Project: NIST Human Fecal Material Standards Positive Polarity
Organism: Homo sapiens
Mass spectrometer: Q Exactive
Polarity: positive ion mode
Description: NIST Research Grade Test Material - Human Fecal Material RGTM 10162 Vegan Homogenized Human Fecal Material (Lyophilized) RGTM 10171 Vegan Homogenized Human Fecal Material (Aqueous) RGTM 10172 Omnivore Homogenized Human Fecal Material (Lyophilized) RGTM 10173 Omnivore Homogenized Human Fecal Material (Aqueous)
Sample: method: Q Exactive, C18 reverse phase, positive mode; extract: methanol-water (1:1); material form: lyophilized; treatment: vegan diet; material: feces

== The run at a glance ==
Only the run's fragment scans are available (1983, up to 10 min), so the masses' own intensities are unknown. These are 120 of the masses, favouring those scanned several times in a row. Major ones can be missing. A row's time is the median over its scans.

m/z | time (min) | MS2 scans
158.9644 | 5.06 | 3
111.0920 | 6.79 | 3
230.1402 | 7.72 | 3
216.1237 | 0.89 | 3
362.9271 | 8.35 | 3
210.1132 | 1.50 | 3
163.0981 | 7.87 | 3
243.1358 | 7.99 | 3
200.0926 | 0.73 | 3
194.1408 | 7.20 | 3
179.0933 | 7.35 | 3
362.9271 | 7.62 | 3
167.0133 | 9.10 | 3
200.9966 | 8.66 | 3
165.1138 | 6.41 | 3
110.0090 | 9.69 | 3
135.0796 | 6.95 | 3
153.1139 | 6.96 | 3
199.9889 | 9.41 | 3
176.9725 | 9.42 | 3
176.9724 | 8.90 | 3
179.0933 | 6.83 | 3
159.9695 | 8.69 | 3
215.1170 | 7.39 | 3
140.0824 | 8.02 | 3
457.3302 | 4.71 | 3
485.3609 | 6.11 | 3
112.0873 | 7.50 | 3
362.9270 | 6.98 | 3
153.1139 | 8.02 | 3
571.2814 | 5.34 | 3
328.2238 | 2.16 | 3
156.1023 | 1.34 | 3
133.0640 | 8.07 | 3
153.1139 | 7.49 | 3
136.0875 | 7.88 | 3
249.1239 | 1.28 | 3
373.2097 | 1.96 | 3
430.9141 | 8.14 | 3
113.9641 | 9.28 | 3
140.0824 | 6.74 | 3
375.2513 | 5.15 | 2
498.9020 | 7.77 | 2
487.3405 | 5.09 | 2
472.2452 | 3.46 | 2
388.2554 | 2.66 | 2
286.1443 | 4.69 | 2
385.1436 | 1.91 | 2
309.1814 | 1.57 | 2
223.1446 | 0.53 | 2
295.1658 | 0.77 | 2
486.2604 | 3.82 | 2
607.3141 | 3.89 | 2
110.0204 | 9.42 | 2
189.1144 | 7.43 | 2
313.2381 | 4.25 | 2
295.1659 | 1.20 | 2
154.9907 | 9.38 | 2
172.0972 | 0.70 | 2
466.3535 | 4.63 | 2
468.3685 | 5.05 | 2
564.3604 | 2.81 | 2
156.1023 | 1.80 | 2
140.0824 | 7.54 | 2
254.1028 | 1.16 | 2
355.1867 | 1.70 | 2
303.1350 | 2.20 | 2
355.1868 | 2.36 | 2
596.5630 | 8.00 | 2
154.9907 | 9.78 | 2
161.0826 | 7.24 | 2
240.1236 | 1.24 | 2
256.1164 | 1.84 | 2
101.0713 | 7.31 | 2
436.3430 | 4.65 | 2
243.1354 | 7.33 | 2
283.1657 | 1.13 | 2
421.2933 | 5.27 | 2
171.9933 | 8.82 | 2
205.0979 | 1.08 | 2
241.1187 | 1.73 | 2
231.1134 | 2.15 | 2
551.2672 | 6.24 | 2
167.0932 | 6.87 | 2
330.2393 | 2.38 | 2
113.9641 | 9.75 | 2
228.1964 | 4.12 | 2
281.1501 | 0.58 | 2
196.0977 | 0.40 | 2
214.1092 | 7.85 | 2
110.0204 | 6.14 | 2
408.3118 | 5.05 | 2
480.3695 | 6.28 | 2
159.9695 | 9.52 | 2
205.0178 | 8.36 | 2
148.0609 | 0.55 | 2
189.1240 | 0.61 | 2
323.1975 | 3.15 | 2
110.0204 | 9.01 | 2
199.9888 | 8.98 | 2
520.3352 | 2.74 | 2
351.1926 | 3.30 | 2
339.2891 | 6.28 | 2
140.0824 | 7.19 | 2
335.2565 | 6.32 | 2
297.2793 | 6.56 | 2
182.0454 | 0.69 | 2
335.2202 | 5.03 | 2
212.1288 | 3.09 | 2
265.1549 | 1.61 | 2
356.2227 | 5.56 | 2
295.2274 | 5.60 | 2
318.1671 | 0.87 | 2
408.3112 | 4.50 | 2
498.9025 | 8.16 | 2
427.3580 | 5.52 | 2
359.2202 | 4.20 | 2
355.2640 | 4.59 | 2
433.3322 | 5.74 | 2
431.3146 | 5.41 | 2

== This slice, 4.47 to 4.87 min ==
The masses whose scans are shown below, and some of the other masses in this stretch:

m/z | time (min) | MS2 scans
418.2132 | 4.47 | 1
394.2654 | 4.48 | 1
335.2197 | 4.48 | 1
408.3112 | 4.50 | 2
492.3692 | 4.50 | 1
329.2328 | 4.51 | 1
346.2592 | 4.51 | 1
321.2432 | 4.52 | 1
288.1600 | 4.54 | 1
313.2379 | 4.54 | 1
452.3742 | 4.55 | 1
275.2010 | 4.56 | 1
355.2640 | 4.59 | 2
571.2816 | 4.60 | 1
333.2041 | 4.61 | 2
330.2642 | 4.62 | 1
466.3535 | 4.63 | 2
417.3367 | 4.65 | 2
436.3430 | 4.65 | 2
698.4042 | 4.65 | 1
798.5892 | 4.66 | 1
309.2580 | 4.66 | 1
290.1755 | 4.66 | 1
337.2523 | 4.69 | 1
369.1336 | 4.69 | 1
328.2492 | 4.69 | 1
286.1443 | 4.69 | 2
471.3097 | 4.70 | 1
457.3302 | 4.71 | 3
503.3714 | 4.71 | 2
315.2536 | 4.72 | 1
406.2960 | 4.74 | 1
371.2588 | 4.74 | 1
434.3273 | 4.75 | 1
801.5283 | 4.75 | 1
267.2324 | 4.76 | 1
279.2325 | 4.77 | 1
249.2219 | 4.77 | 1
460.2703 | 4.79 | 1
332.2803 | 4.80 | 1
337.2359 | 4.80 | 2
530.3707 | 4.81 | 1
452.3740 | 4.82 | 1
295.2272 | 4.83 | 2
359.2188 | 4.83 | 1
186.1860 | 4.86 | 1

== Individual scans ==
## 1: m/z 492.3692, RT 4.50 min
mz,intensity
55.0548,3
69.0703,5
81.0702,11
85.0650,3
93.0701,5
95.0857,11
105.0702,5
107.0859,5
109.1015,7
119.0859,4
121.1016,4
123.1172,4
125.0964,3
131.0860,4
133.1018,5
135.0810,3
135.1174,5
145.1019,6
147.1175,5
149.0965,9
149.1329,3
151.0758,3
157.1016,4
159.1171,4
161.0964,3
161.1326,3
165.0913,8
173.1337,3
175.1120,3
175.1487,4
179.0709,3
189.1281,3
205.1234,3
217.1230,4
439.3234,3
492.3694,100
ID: Fragment formulas: 165.0913 C10H13O2+, 149.0965 C10H13O+, 95.0857 C7H11+, 81.0702 C6H9+. The ion is C29H50NO5+.

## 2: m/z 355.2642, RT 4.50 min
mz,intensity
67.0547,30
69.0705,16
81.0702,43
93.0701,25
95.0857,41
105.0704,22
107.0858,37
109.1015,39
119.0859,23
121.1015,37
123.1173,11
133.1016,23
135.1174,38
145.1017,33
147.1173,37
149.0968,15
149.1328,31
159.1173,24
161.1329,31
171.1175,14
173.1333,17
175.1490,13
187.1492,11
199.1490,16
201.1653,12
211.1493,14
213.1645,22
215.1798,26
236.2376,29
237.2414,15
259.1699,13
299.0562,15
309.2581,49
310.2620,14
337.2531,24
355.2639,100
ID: Fragments: 309.2581 C23H33+, 95.0857 C7H11+, 81.0702 C6H9+. The ion is C24H35O2+. Class: Steroids and steroid derivatives.

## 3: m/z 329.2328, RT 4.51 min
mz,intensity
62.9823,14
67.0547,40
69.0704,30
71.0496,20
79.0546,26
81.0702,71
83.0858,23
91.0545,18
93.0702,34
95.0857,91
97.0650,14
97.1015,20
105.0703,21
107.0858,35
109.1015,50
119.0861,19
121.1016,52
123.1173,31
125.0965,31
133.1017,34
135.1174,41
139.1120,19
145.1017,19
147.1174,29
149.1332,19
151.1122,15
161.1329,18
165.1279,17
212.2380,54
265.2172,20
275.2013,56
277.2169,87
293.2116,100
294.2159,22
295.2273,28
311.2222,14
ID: Assigned ions: 293.2116 C18H29O3+, 95.0857 C7H11+, 81.0702 C6H9+. The ion is C18H33O5+. Class: Fatty Acyls.

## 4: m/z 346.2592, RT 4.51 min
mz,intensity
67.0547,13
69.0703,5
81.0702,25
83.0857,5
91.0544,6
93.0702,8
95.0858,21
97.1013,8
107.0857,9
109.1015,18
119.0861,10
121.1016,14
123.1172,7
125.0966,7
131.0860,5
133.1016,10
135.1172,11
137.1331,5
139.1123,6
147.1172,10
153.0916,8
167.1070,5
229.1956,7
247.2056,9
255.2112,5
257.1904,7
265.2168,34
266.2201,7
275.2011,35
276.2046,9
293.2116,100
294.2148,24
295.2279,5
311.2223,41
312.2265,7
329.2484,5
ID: Fragments: 311.2223 C18H31O4+, 293.2116 C18H29O3+, 275.2011 C18H27O2+. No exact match. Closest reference: alprostadil, CCCCCC(O)C=CC1C(O)CC(=O)C1CCCCCCC(=O)O ([M+NH4]+ 372.2744), shifted by -26.0157 (-C2H2). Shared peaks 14, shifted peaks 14. Ion C18H36NO5+, neutral C18H32O5. The link is tentative.

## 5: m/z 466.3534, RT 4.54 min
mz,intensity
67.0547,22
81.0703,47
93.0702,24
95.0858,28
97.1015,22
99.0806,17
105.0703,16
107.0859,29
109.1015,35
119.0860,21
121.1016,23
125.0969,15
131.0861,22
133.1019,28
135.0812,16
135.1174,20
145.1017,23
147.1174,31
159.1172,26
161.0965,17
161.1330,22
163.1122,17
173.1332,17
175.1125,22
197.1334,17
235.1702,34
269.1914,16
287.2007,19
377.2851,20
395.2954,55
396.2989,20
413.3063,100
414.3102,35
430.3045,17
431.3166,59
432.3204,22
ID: Peaks explained: 431.3166 C27H43O4+, 413.3063 C27H41O3+, 395.2954 C27H39O2+. Likely formula C27H44O5 ([M+NH4]+, ion C27H48NO5+).
Possible structures for C27H44O5 [M+NH4]+ (probability): 7% 2-Deoxyecdysone, CC(C(O)CCC(C)(C)O)C1CCC2(O)C3=CC(=O)C4CC(O)CCC4(C)C3CCC12C | 3% CC(C)CC1(O)CC(C)C2C1C(=O)C1C3C(O)C(O)C4CC(O)CCC4(C)C3CCC12C | 90% other

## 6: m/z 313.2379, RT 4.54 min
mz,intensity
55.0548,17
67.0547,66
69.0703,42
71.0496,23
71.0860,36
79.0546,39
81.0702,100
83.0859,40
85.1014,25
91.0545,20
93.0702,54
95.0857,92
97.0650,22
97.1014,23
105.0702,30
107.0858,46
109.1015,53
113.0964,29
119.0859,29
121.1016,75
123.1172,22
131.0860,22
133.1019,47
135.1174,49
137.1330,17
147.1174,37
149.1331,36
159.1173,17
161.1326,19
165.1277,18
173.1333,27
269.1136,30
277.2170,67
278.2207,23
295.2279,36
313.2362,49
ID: Assigned product ions: 121.1016 C9H13+, 95.0857 C7H11+, 81.0702 C6H9+. The ion is C18H33O4+.

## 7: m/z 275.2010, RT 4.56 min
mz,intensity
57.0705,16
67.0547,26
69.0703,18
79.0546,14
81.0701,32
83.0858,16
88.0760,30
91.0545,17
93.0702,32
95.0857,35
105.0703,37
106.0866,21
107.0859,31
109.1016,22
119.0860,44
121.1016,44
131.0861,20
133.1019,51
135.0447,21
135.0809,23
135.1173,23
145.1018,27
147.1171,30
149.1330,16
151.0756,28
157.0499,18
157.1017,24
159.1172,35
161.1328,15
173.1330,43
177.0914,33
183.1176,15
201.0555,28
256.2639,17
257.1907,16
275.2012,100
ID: The ion is C18H27O2+.

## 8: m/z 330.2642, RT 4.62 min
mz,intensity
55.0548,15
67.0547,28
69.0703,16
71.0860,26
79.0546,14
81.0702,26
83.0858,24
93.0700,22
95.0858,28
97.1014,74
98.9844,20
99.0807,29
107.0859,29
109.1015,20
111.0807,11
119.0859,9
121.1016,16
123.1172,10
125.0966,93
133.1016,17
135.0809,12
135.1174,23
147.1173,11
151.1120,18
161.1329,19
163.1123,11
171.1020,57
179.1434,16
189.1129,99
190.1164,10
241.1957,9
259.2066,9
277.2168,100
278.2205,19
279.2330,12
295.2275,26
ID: Assigned product ions: 277.2168 C18H29O2+, 189.1129 C9H17O4+, 171.1020 C9H15O3+, 125.0966 C8H13O+, 99.0807 C6H11O+, 97.1014 C7H13+. Likely formula C18H32O4 ([M+NH4]+, ion C18H36NO4+). Class: Fatty Acyls.

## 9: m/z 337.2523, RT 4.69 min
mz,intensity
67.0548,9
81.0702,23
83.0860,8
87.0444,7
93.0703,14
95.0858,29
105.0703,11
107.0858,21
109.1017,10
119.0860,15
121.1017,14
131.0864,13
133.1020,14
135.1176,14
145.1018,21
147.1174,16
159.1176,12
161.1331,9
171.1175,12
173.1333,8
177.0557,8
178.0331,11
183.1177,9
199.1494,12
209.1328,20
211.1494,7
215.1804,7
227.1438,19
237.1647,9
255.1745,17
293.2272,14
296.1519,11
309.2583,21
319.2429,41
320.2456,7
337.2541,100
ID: The ion is C24H33O+.

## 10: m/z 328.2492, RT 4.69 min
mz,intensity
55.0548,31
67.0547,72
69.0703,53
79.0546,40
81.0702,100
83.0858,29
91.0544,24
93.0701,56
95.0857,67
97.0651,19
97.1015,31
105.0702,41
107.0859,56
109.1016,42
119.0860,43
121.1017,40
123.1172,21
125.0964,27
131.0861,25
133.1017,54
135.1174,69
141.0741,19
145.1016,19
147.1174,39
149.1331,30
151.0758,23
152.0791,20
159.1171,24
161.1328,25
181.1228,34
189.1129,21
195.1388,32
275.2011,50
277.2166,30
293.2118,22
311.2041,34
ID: Fragments: 135.1174 C10H15+, 95.0857 C7H11+, 81.0702 C6H9+, 67.0547 C5H7+. The ion is C18H34NO4+.

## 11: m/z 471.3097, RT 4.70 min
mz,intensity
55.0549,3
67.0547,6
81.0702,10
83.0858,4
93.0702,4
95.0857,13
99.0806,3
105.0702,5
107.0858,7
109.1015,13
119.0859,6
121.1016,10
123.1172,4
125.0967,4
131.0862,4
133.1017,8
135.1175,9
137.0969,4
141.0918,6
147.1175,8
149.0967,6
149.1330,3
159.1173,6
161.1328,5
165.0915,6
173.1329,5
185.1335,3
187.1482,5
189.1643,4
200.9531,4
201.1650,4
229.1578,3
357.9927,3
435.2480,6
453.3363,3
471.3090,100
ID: Comes out with scan 5, and together they fit one molecule, C27H44O5, as [M+NH4]+ there and [M+Na]+ here. The ion is then C27H44NaO5+.

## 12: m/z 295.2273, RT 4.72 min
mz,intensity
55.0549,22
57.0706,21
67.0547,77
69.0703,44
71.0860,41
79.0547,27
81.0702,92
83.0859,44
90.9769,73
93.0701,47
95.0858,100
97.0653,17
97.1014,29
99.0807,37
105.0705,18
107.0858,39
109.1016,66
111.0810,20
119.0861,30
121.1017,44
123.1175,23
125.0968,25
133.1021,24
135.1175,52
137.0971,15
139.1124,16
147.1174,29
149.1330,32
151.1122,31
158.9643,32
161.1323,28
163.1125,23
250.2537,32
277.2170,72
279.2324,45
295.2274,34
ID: Assigned ions: 277.2170 C18H29O2+, 95.0858 C7H11+, 81.0702 C6H9+, 67.0547 C5H7+. Likely formula C18H30O3 ([M+H]+, ion C18H31O3+).

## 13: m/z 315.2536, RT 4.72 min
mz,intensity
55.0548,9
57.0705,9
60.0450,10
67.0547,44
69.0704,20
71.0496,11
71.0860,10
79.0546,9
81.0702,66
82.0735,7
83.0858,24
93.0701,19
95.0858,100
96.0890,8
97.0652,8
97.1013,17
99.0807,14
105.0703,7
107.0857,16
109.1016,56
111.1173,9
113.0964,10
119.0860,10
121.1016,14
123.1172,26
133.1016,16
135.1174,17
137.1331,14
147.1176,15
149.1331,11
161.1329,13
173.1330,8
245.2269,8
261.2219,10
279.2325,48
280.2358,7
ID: Fragments: 109.1016 C8H13+, 95.0858 C7H11+, 81.0702 C6H9+. A weak lead: FA 18:1;O2, C18H34O4, [M+H]+.

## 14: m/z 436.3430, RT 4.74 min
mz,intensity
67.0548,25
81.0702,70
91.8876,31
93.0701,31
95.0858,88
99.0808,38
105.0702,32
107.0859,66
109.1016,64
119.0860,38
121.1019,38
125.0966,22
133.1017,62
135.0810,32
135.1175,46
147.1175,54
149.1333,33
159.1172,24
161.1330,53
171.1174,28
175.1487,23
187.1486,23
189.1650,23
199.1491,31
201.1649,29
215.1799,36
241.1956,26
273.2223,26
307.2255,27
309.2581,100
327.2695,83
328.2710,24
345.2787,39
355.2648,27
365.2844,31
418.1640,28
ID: Fragments: 327.2695 C23H35O+, 309.2581 C23H33+, 95.0858 C7H11+, 81.0702 C6H9+. The ion is C26H46NO4+.

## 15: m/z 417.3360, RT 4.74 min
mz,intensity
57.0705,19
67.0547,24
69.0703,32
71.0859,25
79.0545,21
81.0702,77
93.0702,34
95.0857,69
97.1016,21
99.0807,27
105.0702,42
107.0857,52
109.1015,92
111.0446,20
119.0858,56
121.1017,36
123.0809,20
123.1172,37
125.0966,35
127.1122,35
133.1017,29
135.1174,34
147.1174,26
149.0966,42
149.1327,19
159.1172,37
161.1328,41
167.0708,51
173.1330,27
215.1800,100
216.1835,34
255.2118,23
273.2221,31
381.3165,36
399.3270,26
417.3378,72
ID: Assigned product ions: 215.1800 C16H23+, 109.1015 C8H13+. The ion is C27H45O3+. Class: Steroids and steroid derivatives.

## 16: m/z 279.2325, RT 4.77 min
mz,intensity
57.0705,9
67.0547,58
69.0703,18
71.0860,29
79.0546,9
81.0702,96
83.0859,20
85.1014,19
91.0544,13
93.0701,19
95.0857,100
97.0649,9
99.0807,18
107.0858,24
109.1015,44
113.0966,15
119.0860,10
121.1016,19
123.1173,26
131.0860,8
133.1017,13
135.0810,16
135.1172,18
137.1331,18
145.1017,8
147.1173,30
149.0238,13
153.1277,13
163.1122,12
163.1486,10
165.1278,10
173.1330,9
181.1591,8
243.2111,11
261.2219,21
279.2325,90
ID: Assigned product ions: 147.1173 C11H15+, 109.1015 C8H13+, 95.0857 C7H11+, 81.0702 C6H9+, 71.0860 C5H11+, 67.0547 C5H7+. The ion is C18H31O2+. Class: Fatty Acyls.

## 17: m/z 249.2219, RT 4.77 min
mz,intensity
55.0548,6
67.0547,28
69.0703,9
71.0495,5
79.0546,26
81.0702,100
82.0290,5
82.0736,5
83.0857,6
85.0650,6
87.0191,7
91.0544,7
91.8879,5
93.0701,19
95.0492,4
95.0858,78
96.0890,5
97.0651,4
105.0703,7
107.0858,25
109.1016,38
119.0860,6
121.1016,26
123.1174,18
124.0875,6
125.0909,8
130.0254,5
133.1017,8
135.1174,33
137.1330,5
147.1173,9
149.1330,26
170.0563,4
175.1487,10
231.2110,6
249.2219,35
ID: Assigned product ions: 109.1016 C8H13+, 95.0858 C7H11+, 81.0702 C6H9+. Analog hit: FA 16:1 | [M+H-H2O]+ | delta +12.0000 | +C. 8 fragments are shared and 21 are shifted. That gives C17H29O+. The link is tentative.

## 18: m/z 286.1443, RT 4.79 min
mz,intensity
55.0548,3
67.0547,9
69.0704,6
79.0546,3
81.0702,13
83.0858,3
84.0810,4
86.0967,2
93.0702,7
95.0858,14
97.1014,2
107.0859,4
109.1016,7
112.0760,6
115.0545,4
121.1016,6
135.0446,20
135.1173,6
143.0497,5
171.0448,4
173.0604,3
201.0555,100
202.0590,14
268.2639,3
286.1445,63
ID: Assigned product ions: 201.0555 C12H9O3+, 171.0448 C11H7O2+, 143.0497 C10H7O+, 135.0446 C8H7O2+, 112.0760 C6H10NO+, 69.0704 C5H9+. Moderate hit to Piperine, C1CCN(C(=O)C=CC=Cc2ccc3c(c2)OCO3)CC1; C17H19NO3 as [M+H]+. The formula is firmer than the structure. Class: Alkaloids and derivatives.

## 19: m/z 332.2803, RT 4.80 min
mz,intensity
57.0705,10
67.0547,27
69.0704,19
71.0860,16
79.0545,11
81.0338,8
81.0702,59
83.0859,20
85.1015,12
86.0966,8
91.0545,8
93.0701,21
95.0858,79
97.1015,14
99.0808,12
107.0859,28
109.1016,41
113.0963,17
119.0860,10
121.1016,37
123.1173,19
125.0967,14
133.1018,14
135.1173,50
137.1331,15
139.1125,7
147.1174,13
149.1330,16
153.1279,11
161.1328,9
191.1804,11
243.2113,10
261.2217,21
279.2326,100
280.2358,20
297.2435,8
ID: Elutes with scan 13, and together they fit one molecule, C18H34O4, as [M+H]+ there and [M+NH4]+ here. The ion is then C18H38NO4+.

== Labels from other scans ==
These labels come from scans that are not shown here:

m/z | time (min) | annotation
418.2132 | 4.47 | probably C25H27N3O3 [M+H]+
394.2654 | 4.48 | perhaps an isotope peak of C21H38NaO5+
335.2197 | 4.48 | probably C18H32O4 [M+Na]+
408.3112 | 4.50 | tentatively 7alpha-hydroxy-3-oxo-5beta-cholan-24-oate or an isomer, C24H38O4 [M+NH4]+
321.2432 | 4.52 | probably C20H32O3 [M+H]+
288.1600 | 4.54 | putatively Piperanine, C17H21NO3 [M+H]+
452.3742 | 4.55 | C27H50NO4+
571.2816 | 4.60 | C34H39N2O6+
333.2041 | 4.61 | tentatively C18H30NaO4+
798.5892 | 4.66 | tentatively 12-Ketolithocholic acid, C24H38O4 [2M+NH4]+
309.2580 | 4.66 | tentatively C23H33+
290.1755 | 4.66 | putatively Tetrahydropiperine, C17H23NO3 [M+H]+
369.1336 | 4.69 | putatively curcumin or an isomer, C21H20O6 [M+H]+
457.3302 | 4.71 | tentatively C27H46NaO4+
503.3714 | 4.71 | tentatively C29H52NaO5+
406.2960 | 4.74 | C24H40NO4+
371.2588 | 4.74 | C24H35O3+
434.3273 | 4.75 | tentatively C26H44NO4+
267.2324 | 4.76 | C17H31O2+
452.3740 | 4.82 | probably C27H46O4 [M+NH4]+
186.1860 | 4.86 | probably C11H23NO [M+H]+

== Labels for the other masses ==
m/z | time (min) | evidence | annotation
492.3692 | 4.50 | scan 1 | C29H50NO5+
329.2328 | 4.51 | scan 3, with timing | probably [M+H]+ of the molecule that gives 346.2592 (C18H32O5)
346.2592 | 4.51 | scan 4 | probably C18H32O5 [M+NH4]+
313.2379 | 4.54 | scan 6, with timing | probably [M+H]+ of the molecule that gives 330.2642 (C18H32O4)
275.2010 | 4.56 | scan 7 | C18H27O2+
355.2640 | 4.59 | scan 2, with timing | probably [M+H-2H2O]+ of the molecule that gives 798.5892 (tentatively 12-Ketolithocholic acid)
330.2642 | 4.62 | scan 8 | probably C18H32O4 [M+NH4]+
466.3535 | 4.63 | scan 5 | probably C27H44O5 [M+NH4]+
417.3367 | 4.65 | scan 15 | C27H45O3+
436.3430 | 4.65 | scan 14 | C26H46NO4+
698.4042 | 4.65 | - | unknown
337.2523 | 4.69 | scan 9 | C24H33O+
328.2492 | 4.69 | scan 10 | C18H34NO4+
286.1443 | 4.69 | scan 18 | tentatively Piperine or an isomer, C17H19NO3 [M+H]+
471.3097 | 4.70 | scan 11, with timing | probably [M+Na]+ of the molecule that gives 466.3535 (C27H44O5)
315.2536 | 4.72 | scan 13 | tentatively FA 18:1;O2, C18H34O4 [M+H]+
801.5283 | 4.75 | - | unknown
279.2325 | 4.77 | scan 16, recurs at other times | C18H31O2+ (perhaps background, or a peak's tail)
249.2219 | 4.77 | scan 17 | C17H29O+
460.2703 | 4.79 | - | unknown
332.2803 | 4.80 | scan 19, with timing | probably [M+NH4]+ of the molecule that gives 315.2536 (tentatively FA 18:1;O2)
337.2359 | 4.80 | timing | probably [M+Na]+ of the molecule that gives 315.2536 (tentatively FA 18:1;O2)
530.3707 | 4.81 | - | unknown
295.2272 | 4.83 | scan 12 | probably C18H30O3 [M+H]+
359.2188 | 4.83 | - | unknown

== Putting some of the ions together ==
- At 4.51 min, 2 masses probably come from one molecule, C18H32O5: 346.2592 [M+NH4]+ and 329.2328 [M+H]+.
- At 4.62 min, 2 masses probably come from one molecule, C18H32O4: 330.2642 [M+NH4]+ and 313.2379 [M+H]+.
- At 4.63 min, 2 masses probably come from one molecule, C27H44O5: 466.3535 [M+NH4]+ and 471.3097 [M+Na]+.
- At 4.66 min, 2 masses probably come from one molecule, tentatively 12-Ketolithocholic acid (C24H38O4): 798.5892 [2M+NH4]+ and 355.2640 [M+H-2H2O]+.
- At 4.72 min, 3 masses probably come from one molecule, tentatively FA 18:1;O2 (C18H34O4): 315.2536 [M+H]+, 337.2359 [M+Na]+ and 332.2803 [M+NH4]+.